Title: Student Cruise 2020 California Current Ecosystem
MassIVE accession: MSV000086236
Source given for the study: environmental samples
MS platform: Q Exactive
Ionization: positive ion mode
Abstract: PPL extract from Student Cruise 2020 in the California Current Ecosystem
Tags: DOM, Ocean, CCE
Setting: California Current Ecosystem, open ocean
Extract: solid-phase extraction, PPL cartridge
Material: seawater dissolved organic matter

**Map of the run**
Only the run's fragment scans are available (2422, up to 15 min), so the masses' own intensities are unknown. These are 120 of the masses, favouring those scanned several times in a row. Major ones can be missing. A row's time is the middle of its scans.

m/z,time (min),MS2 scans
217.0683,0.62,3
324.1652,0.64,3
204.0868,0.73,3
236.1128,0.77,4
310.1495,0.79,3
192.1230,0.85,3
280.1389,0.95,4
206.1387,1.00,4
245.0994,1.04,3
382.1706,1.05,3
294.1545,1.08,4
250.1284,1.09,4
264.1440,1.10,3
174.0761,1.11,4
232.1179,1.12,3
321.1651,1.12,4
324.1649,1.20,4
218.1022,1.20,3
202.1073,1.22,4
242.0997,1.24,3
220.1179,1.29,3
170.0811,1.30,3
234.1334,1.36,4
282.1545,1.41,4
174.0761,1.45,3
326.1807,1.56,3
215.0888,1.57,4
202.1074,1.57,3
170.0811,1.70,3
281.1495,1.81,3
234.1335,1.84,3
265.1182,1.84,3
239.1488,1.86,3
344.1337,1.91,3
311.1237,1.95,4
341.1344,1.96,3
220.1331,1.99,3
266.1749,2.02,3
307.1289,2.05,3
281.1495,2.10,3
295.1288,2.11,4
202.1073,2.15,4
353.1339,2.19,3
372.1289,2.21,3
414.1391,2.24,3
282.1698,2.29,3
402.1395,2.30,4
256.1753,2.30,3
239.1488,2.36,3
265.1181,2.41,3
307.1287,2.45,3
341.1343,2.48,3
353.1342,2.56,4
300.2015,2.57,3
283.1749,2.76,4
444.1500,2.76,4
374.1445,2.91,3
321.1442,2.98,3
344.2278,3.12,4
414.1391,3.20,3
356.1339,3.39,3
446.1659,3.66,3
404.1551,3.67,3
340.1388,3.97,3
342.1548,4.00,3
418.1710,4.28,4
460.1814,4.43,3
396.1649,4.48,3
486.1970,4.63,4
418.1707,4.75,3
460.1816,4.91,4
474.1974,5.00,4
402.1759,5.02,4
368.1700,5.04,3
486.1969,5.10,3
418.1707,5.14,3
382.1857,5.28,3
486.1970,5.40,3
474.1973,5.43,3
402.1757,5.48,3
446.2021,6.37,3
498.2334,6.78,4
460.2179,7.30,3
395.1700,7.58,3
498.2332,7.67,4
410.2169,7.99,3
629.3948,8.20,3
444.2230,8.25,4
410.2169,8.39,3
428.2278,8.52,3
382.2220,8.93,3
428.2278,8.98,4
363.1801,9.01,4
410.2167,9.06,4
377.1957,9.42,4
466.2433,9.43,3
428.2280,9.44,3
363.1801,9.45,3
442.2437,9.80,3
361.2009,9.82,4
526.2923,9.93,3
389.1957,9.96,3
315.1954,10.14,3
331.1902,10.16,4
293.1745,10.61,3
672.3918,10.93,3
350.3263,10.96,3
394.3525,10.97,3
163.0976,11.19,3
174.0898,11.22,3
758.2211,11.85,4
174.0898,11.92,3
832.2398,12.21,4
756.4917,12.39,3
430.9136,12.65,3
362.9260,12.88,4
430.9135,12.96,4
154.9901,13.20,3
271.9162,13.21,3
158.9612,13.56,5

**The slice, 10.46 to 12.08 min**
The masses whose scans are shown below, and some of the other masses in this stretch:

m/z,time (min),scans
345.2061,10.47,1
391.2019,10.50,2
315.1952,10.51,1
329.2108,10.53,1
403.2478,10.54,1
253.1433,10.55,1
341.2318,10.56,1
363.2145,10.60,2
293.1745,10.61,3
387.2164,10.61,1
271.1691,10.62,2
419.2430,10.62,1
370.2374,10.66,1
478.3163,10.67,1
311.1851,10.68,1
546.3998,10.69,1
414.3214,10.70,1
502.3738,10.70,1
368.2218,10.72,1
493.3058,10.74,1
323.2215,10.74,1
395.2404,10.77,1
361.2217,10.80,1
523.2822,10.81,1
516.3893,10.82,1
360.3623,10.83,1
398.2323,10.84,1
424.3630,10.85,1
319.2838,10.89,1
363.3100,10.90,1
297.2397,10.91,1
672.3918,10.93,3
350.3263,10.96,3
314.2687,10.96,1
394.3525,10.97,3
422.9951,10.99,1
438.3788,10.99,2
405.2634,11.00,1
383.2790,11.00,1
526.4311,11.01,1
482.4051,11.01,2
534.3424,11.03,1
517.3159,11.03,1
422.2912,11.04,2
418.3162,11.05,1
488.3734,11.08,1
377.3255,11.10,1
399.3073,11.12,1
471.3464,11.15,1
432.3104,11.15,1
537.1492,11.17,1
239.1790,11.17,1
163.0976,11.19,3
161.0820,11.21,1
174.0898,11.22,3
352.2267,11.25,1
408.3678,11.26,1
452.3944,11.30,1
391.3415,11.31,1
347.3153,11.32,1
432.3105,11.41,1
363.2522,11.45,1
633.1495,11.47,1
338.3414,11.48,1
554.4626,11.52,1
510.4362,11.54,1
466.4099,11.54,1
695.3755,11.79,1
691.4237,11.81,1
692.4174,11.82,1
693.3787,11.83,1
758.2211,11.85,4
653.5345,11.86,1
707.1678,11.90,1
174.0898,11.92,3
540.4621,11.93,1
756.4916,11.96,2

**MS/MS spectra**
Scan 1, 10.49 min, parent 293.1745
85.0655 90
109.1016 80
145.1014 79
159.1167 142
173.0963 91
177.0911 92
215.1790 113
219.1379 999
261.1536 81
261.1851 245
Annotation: Ion formula C17H25O4+; adduct and structure open. (p = 1.00).
Assigned peaks:
  85.0655 C5H9O+
  109.1016 C8H13+
  145.1014 C11H13+
  159.1167 C12H15+
  173.0963 C12H13O+
  177.0911 C11H13O2+
  215.1790 C16H23+
  219.1379 C14H19O2+

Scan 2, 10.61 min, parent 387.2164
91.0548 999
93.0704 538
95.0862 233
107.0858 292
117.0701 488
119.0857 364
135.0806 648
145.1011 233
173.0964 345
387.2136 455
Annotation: Ion formula C23H31O5+; adduct and structure open. (p = 1.00).
Assigned peaks:
  91.0548 C7H7+
  93.0704 C7H9+
  95.0862 C7H11+
  107.0858 C8H11+
  117.0701 C9H9+
  119.0857 C9H11+
  135.0806 C9H11O+
  145.1011 C11H13+
  173.0964 C12H13O+
  387.2136 precursor

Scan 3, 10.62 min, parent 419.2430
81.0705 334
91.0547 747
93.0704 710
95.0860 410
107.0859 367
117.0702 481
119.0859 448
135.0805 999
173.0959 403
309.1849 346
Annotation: Best ion formula, uncertain: C24H35O6+. (p = 0.87).
Assigned peaks:
  81.0705 C6H9+
  91.0547 C7H7+
  93.0704 C7H9+
  95.0860 C7H11+
  107.0859 C8H11+
  117.0702 C9H9+
  119.0859 C9H11+
  135.0805 C9H11O+
  173.0959 C12H13O+
  309.1849 C21H25O2+

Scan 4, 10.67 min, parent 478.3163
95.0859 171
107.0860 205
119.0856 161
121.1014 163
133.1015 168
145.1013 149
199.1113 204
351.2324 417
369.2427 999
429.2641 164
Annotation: Best ion formula, uncertain: C27H44NO6+. (p = 0.88).
Assigned peaks:
  95.0859 C7H11+
  107.0860 C8H11+
  119.0856 C9H11+
  121.1014 C9H13+
  133.1015 C10H13+
  145.1013 C11H13+
  199.1113 C14H15O+
  351.2324 C24H31O2+
  369.2427 C24H33O3+
  429.2641 C26H37O5+

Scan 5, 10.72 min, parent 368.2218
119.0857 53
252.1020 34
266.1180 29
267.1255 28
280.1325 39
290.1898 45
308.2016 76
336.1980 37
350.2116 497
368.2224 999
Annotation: Ion formula C23H30NO3+; adduct and structure open. (p = 1.00).
Assigned peaks:
  119.0857 C9H11+
  252.1020 C16H14NO2+
  266.1180 C17H16NO2+
  308.2016 C21H26NO+
  350.2116 C23H28NO2+
  368.2224 precursor

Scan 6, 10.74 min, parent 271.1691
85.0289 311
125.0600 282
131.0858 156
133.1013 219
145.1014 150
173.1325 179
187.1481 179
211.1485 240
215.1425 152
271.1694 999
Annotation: Ion formula C18H23O2+; adduct and structure open. (p = 0.99).
Assigned peaks:
  85.0289 C4H5O2+
  125.0600 C7H9O2+
  131.0858 C10H11+
  133.1013 C10H13+
  145.1014 C11H13+
  173.1325 C13H17+
  187.1481 C14H19+
  211.1485 C16H19+
  215.1425 C15H19O+
  271.1694 precursor

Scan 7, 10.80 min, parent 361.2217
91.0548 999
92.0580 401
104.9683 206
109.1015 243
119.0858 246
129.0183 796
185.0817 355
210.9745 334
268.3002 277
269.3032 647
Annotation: Best ion formula, uncertain: C18H33O7+. (p = 0.57).
Assigned peaks:
  91.0548 C7H7+
  109.1015 C8H13+
  119.0858 C9H11+
  129.0183 C5H5O4+
  185.0817 C9H13O4+

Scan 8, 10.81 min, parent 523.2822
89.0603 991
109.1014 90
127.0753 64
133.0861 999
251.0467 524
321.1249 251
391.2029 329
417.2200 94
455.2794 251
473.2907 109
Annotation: Small ions: 133.0861 C6H13O3+, 127.0753 C7H11O2+, 109.1014 C8H13+, 89.0603 C4H9O2+. Often a marker: 133.0861 (polyethylene glycol unit), 89.0603 (polyethylene glycol unit); isomers are possible. Formula candidates: C28H44O7P+ 0.26.

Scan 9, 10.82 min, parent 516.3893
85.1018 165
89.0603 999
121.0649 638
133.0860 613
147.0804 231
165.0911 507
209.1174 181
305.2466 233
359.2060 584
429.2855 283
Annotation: Ion formula C28H54NO7+; adduct and structure open. This scan alone may not settle the call. (p = 0.91).
Assigned peaks:
  85.1018 C6H13+
  121.0649 C8H9O+
  147.0804 C10H11O+
  165.0911 C10H13O2+
  209.1174 C12H17O3+
  359.2060 C18H31O7+
  429.2855 C23H41O7+

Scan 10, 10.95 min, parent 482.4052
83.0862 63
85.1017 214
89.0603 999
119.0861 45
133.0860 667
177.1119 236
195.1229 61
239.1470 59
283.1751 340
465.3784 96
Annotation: C25H56NO7+; most likely C25H52O7 as [M+NH4]+. No structure assigned. (p = 0.97).
Assigned peaks:
  83.0862 C6H11+
  85.1017 C6H13+
  119.0861 C9H11+
  195.1229 C8H19O5+
  283.1751 C12H27O7+
  465.3784 C25H53O7+

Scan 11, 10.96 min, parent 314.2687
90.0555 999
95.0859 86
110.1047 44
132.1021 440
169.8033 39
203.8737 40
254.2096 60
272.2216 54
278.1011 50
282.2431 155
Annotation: C18H36NO3+; most likely C18H35NO3 as [M+H]+. No structure assigned. (p = 0.93). Likely class: Carboxylic acids and derivatives.
Assigned peaks:
  90.0555 C3H8NO2+
  95.0859 C7H11+
  132.1021 C6H14NO2+
  272.2216 C15H30NO3+
  282.2431 C17H32NO2+

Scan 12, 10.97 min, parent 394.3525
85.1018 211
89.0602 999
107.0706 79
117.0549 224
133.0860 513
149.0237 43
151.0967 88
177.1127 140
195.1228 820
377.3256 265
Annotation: C21H48NO5+; most likely C21H44O5 as [M+NH4]+. No structure assigned. (p = 0.95). Likely class: Organooxygen compounds.
Assigned peaks:
  85.1018 C6H13+
  107.0706 C4H11O3+
  117.0549 C5H9O3+
  151.0967 C6H15O4+
  195.1228 C8H19O5+
  377.3256 C21H45O5+
Ranked candidates for C21H44O5 [M+NH4]+:
  13% 2-[2-[2-(2-tridecoxyethoxy)ethoxy]ethoxy]ethanol, CCCCCCCCCCCCCOCCOCCOCCOCCO
  6% 2-[2-[2-(2-tridecan-7-yloxyethoxy)ethoxy]ethoxy]ethanol, CCCCCCC(CCCCCC)OCCOCCOCCOCCO
  4% CCCCCCCCCCCC(C)OCCOCCOCCOCCO (in silico)
  77% something else

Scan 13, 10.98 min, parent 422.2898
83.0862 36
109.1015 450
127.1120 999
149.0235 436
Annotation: Best ion formula, uncertain: C24H40NO5+. (p = 0.86).
Assigned peaks:
  109.1015 C8H13+
  127.1120 C8H15O+
  149.0235 C8H5O3+

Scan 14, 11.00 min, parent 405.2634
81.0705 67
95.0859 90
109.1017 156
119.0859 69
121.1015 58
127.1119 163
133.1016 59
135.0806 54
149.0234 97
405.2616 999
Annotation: Formula candidates: C24H37O5+ 0.88. Top candidate: [M+H]+ of C24H36O5. Under C24H37O5+: assigned ions: 149.0234 C8H5O3+, 135.0806 C9H11O+, 133.1016 C10H13+, 127.1119 C8H15O+, 121.1015 C9H13+, 119.0859 C9H11+, 109.1017 C8H13+, 95.0859 C7H11+, 81.0705 C6H9+.

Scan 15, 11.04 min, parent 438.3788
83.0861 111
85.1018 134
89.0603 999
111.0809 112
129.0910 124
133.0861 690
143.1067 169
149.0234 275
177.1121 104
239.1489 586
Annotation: C23H52NO6+; most likely C23H48O6 as [M+NH4]+. No structure assigned. (p = 0.98). Likely class: Organooxygen compounds.
Assigned peaks:
  83.0861 C6H11+
  85.1018 C6H13+
  111.0809 C7H11O+
  129.0910 C7H13O2+
  143.1067 C8H15O2+
  239.1489 C10H23O6+
Ranked candidates for C23H48O6 [M+NH4]+:
  27% 2-[2-[2-[2-(2-tridecoxyethoxy)ethoxy]ethoxy]ethoxy]ethanol, CCCCCCCCCCCCCOCCOCCOCCOCCOCCO
  73% something else

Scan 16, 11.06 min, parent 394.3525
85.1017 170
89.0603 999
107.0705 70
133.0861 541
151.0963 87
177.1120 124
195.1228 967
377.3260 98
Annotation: C21H48NO5+; most likely C21H44O5 as [M+NH4]+. No structure assigned. (p = 0.97).
Assigned peaks:
  85.1017 C6H13+
  107.0705 C4H11O3+
  151.0963 C6H15O4+
  195.1228 C8H19O5+
  377.3260 C21H45O5+
Ranked candidates for C21H44O5 [M+NH4]+:
  13% 2-[2-[2-(2-tridecoxyethoxy)ethoxy]ethoxy]ethanol, CCCCCCCCCCCCCOCCOCCOCCOCCO
  6% 2-[2-[2-(2-tridecan-7-yloxyethoxy)ethoxy]ethoxy]ethanol, CCCCCCC(CCCCCC)OCCOCCOCCOCCO
  4% CCCCCCCCCCCC(C)OCCOCCOCCOCCO (in silico)
  77% something else

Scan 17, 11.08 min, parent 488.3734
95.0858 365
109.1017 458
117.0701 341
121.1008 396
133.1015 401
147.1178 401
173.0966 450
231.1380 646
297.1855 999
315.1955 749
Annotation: Small ions: 133.1015 C10H13+, 117.0701 C9H9+, 109.1017 C8H13+, 95.0858 C7H11+. Formula candidates: C30H50NO4+ 0.50.

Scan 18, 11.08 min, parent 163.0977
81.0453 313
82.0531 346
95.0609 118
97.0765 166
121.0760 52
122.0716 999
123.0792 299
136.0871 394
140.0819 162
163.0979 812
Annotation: Ion formula C8H11N4+; adduct and structure open. (p = 1.00).
Assigned peaks:
  81.0453 C4H5N2+
  95.0609 C5H7N2+
  97.0765 C5H9N2+
  121.0760 C7H9N2+
  122.0716 C6H8N3+
  123.0792 C6H9N3+•
  136.0871 C7H10N3+
  163.0979 precursor

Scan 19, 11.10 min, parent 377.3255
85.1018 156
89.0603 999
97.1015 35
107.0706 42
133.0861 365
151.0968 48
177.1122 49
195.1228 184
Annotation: [M+H]+ of C21H44O5; a weak lead is 2-[2-[2-(2-tridecoxyethoxy)ethoxy]ethoxy]ethanol, CCCCCCCCCCCCCOCCOCCOCCOCCO or something close to it. (p = 0.61). Likely class: Organooxygen compounds.
Assigned peaks:
  85.1018 C6H13+
  107.0706 C4H11O3+
  151.0968 C6H15O4+
  195.1228 C8H19O5+

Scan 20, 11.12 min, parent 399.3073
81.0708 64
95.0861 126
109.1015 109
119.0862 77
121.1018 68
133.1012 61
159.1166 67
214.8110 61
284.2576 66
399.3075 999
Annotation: Elutes with scan 19, and together they fit one molecule, C21H44O5, as [M+H]+ there and [M+Na]+ here. So this ion is probably C21H44NaO5+.
Assigned peaks:
  81.0708 C6H9+
  95.0861 C7H11+
  109.1015 C8H13+
  119.0862 C9H11+
  121.1018 C9H13+
  133.1012 C10H13+
  159.1166 C12H15+
  399.3075 precursor

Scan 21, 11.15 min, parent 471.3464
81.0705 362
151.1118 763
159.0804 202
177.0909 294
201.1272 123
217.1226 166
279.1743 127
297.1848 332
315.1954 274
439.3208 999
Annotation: Ion formula C30H47O4+; adduct and structure open. (p = 1.00).
Assigned peaks:
  81.0705 C6H9+
  151.1118 C10H15O+
  159.0804 C11H11O+
  177.0909 C11H13O2+
  201.1272 C14H17O+
  217.1226 C14H17O2+
  297.1848 C20H25O2+
  315.1954 C20H27O3+
  439.3208 C29H43O3+

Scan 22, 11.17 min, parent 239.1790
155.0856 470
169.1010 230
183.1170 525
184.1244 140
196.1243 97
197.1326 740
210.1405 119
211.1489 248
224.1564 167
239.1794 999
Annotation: Best ion formula, uncertain: C18H23+. (p = 0.77).
Assigned peaks:
  155.0856 C12H11+
  169.1010 C13H13+
  183.1170 C14H15+
  184.1244 C14H16+•
  196.1243 C15H16+•
  197.1326 C15H17+
  210.1405 C16H18+•
  211.1489 C16H19+
  224.1564 C17H20+•
  239.1794 precursor

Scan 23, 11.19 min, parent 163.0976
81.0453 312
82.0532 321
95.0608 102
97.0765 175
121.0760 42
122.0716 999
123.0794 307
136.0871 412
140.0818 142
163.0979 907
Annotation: Ion formula C8H11N4+; adduct and structure open. (p = 1.00).
Assigned peaks:
  81.0453 C4H5N2+
  95.0608 C5H7N2+
  97.0765 C5H9N2+
  121.0760 C7H9N2+
  122.0716 C6H8N3+
  123.0794 C6H9N3+•
  136.0871 C7H10N3+
  163.0979 precursor

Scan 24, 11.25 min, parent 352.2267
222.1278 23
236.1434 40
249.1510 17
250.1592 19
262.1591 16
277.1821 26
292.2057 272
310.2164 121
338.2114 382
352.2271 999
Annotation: C23H30NO2+; most likely C23H29NO2 as [M+H]+. No structure assigned. (p = 0.77).
Assigned peaks:
  222.1278 C16H16N+
  236.1434 C17H18N+
  250.1592 C18H20N+
  262.1591 C19H20N+
  292.2057 C21H26N+
  310.2164 C21H28NO+
  338.2114 C22H28NO2+
  352.2271 precursor

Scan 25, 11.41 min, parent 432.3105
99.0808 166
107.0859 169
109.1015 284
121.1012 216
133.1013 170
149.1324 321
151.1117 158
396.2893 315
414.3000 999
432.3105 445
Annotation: Ion formula C26H42NO4+; adduct and structure open. (p = 1.00).
Assigned peaks:
  99.0808 C6H11O+
  107.0859 C8H11+
  109.1015 C8H13+
  121.1012 C9H13+
  133.1013 C10H13+
  149.1324 C11H17+
  151.1117 C10H15O+
  396.2893 C26H38NO2+
  414.3000 C26H40NO3+
  432.3105 precursor

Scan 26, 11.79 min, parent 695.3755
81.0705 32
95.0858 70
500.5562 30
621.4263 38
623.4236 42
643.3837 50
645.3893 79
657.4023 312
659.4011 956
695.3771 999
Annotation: Neutral losses: HCl to 659.4011. Small ions: 95.0858 C7H11+.

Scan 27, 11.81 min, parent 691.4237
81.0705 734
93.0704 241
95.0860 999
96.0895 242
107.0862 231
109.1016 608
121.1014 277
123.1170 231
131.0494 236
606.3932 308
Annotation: Small ions: 123.1170 C9H15+, 121.1014 C9H13+, 109.1016 C8H13+, 107.0862 C8H11+, 95.0860 C7H11+, 93.0704 C7H9+, 81.0705 C6H9+.

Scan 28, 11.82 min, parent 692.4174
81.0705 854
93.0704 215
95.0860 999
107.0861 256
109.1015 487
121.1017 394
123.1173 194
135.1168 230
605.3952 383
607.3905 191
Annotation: Small ions: 135.1168 C10H15+, 123.1173 C9H15+, 121.1017 C9H13+, 109.1015 C8H13+, 107.0861 C8H11+, 95.0860 C7H11+, 93.0704 C7H9+, 81.0705 C6H9+.

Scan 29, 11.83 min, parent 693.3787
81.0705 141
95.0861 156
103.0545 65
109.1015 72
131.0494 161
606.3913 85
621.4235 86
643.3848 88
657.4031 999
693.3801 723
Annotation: Neutral losses: HCl to 657.4031. Small ions: 109.1015 C8H13+, 103.0545 C8H7+, 95.0861 C7H11+, 81.0705 C6H9+.

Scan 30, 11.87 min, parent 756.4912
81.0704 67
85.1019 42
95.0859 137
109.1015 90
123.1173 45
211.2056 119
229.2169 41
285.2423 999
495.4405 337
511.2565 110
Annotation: SQDG 14:0_14:0, C37H70O12S, [M+NH4]+; sulfoquinovosyldiacylglycerol by its class-specific fragments.
Assigned peaks:
  81.0704 C6H9+
  85.1019 C6H13+
  95.0859 C7H11+
  109.1015 C8H13+
  123.1173 C9H15+
  211.2056 C14H27O+
  229.2169 C14H29O2+
  285.2423 C17H33O3+
  495.4405 C31H59O4+
  511.2565 C23H43O10S+

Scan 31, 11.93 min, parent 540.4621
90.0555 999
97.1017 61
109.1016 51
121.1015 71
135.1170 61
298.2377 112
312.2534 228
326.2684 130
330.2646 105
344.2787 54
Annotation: C32H62NO5+; most likely C32H61NO5 as [M+H]+. No structure assigned. (p = 0.99). Likely class: Carboxylic acids and derivatives.
Assigned peaks:
  90.0555 C3H8NO2+
  97.1017 C7H13+
  109.1016 C8H13+
  121.1015 C9H13+
  135.1170 C10H15+
  298.2377 C17H32NO3+
  312.2534 C18H34NO3+
  330.2646 C18H36NO4+

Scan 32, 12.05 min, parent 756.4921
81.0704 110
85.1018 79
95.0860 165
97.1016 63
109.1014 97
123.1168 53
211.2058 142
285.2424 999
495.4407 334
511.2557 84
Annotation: Fragments are those of a sulfoquinovosyldiacylglycerol. Mass fits SQDG 14:0_14:0, C37H70O12S, as [M+NH4]+.
Assigned peaks:
  81.0704 C6H9+
  85.1018 C6H13+
  95.0860 C7H11+
  97.1016 C7H13+
  109.1014 C8H13+
  123.1168 C9H15+
  211.2058 C14H27O+
  285.2424 C17H33O3+
  495.4407 C31H59O4+

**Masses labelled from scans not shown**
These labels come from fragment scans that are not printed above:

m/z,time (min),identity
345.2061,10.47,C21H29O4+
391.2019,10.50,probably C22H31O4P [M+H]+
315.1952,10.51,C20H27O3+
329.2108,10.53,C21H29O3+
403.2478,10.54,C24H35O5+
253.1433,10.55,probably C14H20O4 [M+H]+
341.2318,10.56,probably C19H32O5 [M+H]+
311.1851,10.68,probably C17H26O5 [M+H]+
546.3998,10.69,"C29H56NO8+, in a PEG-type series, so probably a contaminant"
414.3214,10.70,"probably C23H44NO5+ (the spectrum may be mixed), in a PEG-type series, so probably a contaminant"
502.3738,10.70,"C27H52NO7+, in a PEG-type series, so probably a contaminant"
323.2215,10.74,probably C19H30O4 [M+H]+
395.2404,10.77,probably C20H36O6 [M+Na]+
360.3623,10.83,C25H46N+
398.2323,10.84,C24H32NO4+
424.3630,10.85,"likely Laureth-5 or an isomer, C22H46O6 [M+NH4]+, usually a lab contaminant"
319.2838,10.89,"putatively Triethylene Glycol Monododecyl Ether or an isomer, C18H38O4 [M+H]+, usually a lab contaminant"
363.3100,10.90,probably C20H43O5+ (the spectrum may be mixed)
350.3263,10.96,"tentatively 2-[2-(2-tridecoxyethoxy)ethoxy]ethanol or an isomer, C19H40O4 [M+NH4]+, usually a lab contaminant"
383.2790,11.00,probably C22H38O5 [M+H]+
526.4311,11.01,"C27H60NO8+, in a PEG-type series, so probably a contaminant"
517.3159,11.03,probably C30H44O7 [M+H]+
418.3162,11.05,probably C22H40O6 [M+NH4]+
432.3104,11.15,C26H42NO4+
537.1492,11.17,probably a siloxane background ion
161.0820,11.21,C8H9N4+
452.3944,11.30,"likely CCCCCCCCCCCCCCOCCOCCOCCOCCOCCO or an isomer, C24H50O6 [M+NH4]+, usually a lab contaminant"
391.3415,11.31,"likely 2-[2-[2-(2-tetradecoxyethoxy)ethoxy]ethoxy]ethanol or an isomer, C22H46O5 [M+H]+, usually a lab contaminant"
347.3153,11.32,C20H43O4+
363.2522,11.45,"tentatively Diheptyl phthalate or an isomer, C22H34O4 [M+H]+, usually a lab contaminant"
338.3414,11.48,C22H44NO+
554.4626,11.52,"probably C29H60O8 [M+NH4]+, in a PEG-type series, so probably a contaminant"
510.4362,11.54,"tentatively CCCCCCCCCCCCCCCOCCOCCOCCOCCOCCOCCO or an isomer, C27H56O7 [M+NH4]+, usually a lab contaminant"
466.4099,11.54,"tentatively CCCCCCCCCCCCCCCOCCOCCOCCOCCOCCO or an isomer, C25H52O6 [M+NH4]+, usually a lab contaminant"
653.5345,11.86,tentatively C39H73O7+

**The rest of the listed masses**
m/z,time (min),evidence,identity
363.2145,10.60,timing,probably [M+Na]+ of the molecule that gives 341.2318 (C19H32O5)
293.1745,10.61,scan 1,C17H25O4+
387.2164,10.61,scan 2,C23H31O5+
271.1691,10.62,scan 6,C18H23O2+
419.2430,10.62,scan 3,tentatively C24H35O6+
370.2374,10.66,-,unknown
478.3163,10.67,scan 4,tentatively C27H44NO6+
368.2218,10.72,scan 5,C23H30NO3+
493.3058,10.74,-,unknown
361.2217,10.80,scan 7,tentatively C18H33O7+
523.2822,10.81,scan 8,unknown
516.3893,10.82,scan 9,probably C28H54NO7+
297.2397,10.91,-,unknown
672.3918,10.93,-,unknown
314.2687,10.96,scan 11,probably C18H35NO3 [M+H]+
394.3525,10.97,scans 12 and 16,"probably C21H44O5 [M+NH4]+, in a PEG-type series, so probably a contaminant"
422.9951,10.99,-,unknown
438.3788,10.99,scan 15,"probably C23H48O6 [M+NH4]+, in a PEG-type series, so probably a contaminant"
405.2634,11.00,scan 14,unknown
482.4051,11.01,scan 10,"probably C25H52O7 [M+NH4]+, in a PEG-type series, so probably a contaminant"
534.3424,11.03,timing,probably [M+NH4]+ of the molecule that gives 517.3159 (C30H44O7)
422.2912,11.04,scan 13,tentatively C24H40NO5+
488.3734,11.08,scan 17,unknown
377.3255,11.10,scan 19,"tentatively 2-[2-[2-(2-tridecoxyethoxy)ethoxy]ethoxy]ethanol or an isomer, C21H44O5 [M+H]+, usually a lab contaminant"
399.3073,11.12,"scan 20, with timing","probably [M+Na]+ of the molecule that gives 377.3255 (C21H44O5), usually a lab contaminant"
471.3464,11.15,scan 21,C30H47O4+
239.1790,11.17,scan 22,tentatively C18H23+
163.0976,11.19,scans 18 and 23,C8H11N4+
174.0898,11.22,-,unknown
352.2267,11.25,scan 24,probably C23H29NO2 [M+H]+
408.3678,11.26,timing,"probably [M+NH4]+ of the molecule that gives 391.3415 (C22H46O5), usually a lab contaminant"
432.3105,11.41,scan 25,C26H42NO4+
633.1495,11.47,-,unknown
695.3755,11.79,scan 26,unknown
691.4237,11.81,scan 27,unknown
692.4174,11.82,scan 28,unknown
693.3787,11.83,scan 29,unknown
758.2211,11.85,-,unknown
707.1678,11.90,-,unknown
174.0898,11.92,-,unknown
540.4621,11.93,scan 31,probably C32H61NO5 [M+H]+
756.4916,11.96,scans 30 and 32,"SQDG 14:0_14:0, C37H70O12S [M+NH4]+"

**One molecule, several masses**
- At 10.56 min, 2 masses probably come from one molecule, C19H32O5: 341.2318 [M+H]+ and 363.2145 [M+Na]+.
- At 11.03 min, 2 masses probably come from one molecule, C30H44O7: 517.3159 [M+H]+ and 534.3424 [M+NH4]+.
- At 11.10 min, 2 masses probably come from one molecule, tentatively 2-[2-[2-(2-tridecoxyethoxy)ethoxy]ethoxy]ethanol or an isomer (C21H44O5), usually a lab contaminant: 377.3255 [M+H]+ and 399.3073 [M+Na]+.
- At 11.31 min, 2 masses probably come from one molecule, likely 2-[2-[2-(2-tetradecoxyethoxy)ethoxy]ethoxy]ethanol or an isomer (C22H46O5), usually a lab contaminant: 391.3415 [M+H]+ and 408.3678 [M+NH4]+.